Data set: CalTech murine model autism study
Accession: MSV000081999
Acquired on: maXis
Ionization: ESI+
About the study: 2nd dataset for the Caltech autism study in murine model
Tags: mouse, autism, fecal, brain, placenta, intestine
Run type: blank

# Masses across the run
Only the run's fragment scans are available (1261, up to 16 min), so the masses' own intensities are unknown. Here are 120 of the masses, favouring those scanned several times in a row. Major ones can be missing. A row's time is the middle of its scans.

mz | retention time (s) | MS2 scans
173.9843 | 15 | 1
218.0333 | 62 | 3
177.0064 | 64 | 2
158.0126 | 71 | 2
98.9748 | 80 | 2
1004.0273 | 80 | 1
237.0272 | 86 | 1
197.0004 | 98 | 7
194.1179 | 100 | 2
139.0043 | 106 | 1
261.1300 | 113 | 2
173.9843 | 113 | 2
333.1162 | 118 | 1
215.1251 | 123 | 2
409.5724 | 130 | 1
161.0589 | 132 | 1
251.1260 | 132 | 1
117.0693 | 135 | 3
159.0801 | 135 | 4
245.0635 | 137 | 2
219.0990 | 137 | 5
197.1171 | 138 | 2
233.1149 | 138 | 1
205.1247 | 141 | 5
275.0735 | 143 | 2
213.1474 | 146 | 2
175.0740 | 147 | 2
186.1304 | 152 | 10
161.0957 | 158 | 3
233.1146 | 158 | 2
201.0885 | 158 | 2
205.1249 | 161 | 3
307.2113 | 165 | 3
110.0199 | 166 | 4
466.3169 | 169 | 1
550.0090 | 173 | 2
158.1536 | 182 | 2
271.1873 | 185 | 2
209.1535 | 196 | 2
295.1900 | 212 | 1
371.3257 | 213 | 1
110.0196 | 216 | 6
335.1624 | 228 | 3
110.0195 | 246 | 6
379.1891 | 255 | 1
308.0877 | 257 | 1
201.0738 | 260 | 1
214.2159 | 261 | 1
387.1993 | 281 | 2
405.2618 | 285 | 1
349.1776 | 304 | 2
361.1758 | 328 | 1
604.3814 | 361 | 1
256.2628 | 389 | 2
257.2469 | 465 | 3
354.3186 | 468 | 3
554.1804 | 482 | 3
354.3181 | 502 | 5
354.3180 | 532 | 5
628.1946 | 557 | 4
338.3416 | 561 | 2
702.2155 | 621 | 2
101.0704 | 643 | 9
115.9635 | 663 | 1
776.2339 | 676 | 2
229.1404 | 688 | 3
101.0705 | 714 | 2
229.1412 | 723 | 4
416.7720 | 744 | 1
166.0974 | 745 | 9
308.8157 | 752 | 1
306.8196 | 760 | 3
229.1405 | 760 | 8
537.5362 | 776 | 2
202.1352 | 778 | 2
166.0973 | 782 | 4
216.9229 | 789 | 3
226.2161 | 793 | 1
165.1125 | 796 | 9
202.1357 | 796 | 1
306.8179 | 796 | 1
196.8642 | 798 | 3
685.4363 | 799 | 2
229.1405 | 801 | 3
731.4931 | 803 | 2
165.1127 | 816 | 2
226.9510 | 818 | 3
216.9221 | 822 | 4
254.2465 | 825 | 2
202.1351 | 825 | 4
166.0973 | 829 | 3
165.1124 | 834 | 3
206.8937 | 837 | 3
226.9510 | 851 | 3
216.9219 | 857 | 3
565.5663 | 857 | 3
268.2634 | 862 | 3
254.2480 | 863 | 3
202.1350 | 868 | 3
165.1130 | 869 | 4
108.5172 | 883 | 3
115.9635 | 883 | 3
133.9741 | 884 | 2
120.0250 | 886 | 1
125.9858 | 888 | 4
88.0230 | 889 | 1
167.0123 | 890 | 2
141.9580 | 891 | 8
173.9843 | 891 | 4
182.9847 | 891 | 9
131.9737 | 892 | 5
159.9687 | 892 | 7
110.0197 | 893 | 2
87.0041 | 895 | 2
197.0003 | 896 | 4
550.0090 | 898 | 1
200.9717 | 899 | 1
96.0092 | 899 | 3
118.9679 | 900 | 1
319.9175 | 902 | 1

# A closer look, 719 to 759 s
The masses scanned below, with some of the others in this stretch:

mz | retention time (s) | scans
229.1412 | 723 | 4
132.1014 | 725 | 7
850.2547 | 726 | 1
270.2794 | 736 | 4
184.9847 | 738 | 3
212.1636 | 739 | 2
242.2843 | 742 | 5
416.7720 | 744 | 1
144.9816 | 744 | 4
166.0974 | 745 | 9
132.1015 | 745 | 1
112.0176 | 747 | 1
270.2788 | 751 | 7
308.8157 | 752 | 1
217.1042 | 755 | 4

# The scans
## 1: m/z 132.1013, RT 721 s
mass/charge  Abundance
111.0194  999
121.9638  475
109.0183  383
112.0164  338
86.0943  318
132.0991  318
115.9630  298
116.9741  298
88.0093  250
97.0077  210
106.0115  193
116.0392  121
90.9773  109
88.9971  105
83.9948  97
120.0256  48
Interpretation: Best ion formula, uncertain: C6H14NO2+. Much of the strong signal is not assigned to this ion.

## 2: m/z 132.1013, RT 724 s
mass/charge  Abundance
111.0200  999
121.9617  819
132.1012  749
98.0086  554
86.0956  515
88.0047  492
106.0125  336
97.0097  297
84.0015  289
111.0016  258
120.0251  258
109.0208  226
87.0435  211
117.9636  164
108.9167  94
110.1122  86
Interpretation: Likely formula C6H13NO2 ([M+H]+, ion C6H14NO2+). Much of the strong signal is not assigned to this ion.

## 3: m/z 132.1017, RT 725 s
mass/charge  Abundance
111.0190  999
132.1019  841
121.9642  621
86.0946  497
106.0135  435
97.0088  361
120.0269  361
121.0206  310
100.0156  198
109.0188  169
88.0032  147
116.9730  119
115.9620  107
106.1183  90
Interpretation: The ion is C6H14NO2+. Much of the strong signal is not assigned to this ion.

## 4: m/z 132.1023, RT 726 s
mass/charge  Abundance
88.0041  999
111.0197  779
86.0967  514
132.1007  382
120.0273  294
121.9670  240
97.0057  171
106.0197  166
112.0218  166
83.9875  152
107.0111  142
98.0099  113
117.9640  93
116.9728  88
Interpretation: The ion is C6H14NO2+. Much of the strong signal is not assigned to this ion.

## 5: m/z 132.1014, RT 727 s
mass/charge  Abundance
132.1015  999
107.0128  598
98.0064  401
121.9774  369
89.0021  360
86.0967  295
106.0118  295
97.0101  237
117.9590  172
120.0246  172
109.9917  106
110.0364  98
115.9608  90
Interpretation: Likely formula C6H13NO2 ([M+H]+, ion C6H14NO2+). Much of the strong signal is not assigned to this ion.

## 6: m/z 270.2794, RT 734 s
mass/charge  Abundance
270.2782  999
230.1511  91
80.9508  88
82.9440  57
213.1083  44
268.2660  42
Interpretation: Best ion formula, uncertain: C17H36NO+. A better scan would help confirm this.

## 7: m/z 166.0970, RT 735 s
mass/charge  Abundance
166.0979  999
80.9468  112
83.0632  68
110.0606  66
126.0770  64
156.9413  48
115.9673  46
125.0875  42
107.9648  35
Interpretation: Best ion formula, uncertain: C8H12N3O+. A better scan would help confirm this.

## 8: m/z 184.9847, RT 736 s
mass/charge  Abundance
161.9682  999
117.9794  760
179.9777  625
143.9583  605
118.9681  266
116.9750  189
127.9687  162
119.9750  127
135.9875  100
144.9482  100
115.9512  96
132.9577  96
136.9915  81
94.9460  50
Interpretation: Likely inorganic or metal-containing ion. Confidence 0.80.

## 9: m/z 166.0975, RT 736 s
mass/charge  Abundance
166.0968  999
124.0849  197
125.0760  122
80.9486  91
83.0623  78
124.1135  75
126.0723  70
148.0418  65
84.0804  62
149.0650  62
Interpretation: Best ion formula, uncertain: C8H12N3O+. A better scan would help confirm this.

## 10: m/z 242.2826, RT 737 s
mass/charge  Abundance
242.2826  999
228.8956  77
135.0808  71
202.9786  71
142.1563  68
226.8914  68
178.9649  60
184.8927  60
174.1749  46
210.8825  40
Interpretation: The ion is C16H36N+. A better scan would help confirm this.

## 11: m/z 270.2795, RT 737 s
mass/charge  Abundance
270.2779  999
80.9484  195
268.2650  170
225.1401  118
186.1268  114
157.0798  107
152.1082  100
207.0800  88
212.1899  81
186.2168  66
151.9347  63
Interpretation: Best ion formula, uncertain: C17H36NO+. A better scan would help confirm this.

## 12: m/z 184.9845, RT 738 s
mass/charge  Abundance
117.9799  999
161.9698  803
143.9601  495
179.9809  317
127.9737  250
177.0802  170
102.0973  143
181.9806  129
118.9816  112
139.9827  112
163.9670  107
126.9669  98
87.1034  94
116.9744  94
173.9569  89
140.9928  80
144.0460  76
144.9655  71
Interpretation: Likely inorganic or metal-containing ion. Confidence 0.80.

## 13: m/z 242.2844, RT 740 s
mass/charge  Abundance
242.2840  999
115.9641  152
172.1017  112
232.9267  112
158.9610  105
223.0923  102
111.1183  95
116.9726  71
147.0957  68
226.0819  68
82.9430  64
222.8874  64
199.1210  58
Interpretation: Best ion formula, uncertain: C16H36N+.

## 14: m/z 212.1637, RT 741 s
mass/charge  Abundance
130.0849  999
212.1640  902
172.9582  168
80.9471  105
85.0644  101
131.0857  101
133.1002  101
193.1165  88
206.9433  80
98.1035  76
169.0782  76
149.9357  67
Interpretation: Likely formula C12H21NO2 ([M+H]+, ion C12H22NO2+). A better scan would help confirm this. Confidence 0.81.
Annotated peaks: 85.0644 C5H9O+; 130.0849 C6H12NO2+ loss of C6H10; 133.1002 C10H13+; 212.1640 precursor
Ranked candidates for C12H21NO2 [M+H]+: 13% 1-(cyclohexylamino)cyclopentane-1-carboxylic acid, O=C(O)C1(NC2CCCCC2)CCCC1; 4% cyclohexyl piperidine-2-carboxylate, O=C(OC1CCCCC1)C1CCCCN1; 3% cyclohexyl piperidine-1-carboxylate, O=C(OC1CCCCC1)N1CCCCC1; 80% none of these

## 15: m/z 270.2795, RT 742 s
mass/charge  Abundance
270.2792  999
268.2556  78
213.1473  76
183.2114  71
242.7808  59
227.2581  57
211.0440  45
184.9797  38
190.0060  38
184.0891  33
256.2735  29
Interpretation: Best ion formula, uncertain: C17H36NO+. A better scan would help confirm this.

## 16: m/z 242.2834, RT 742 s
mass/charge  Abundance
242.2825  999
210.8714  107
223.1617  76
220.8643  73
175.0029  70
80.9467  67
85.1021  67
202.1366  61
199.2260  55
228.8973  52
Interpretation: Best ion formula, uncertain: C16H36N+.

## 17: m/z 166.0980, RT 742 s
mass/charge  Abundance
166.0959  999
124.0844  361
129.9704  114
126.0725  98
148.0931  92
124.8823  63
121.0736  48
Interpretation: Best ion formula, uncertain: C8H12N3O+. A better scan would help confirm this.

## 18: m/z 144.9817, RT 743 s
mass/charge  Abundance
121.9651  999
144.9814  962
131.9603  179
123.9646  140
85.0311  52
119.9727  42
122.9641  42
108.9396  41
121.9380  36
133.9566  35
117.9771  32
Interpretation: Likely inorganic or metal-containing ion. Confidence 0.80.

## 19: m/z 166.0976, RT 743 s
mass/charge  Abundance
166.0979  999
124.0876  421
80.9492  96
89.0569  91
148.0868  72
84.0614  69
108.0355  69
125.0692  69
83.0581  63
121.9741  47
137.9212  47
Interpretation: Likely formula C8H11N3O ([M+H]+, ion C8H12N3O+). A better scan would help confirm this. Confidence 0.81.
Annotated peaks: 124.0876 C6H10N3+ loss of C2H2O; 148.0868 C8H10N3+ loss of H2O; 166.0979 precursor

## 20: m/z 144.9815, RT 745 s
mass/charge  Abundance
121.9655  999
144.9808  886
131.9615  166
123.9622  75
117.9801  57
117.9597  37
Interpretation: Likely inorganic or metal-containing ion. Confidence 0.80.

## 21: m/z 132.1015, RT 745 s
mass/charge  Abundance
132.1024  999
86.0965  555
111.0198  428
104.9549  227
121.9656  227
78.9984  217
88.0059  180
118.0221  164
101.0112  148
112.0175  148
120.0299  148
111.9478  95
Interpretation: Likely formula C6H13NO2 ([M+H]+, ion C6H14NO2+). Much of the strong signal is not assigned to this ion.

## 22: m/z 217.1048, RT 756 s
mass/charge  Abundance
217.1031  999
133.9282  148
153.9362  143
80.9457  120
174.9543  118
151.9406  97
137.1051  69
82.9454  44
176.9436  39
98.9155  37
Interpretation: Likely inorganic or metal-containing ion. A better scan would help confirm this. Confidence 0.77.

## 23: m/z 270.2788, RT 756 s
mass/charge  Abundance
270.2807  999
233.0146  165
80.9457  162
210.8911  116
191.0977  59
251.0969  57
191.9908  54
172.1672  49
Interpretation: Best ion formula, uncertain: C17H36NO+. A better scan would help confirm this.

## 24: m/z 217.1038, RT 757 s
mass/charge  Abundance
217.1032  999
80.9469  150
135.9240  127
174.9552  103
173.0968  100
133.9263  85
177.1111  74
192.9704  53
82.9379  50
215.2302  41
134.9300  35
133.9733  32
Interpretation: Likely inorganic or metal-containing ion. A better scan would help confirm this. Confidence 0.77.

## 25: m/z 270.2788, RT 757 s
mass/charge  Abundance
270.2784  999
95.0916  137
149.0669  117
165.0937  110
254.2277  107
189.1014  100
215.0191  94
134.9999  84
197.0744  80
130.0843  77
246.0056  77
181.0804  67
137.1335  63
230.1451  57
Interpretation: Best ion formula, uncertain: C17H36NO+. A better scan would help confirm this.

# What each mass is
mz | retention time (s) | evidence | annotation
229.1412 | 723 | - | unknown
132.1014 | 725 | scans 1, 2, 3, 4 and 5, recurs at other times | probably C6H13NO2 [M+H]+ (the spectrum may be mixed) (perhaps background, or a peak's tail)
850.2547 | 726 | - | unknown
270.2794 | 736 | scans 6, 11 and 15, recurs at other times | tentatively C17H36NO+ (perhaps background, or a peak's tail)
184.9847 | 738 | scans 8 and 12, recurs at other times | probably an inorganic or metal-containing ion (perhaps background, or a peak's tail)
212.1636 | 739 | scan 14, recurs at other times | probably C12H21NO2 [M+H]+ (perhaps background, or a peak's tail)
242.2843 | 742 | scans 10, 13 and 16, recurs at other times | probably C16H36N+ (perhaps background, or a peak's tail)
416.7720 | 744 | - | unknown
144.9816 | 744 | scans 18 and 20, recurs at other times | probably an inorganic or metal-containing ion (perhaps background, or a peak's tail)
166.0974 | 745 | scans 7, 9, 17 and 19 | probably C8H11N3O [M+H]+
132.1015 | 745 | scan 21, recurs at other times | probably C6H13NO2 [M+H]+ (the spectrum may be mixed) (perhaps background, or a peak's tail)
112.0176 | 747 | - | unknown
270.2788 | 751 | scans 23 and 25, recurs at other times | tentatively C17H36NO+ (perhaps background, or a peak's tail)
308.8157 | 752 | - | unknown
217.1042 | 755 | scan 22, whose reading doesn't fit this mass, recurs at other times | unknown (perhaps background, or a peak's tail)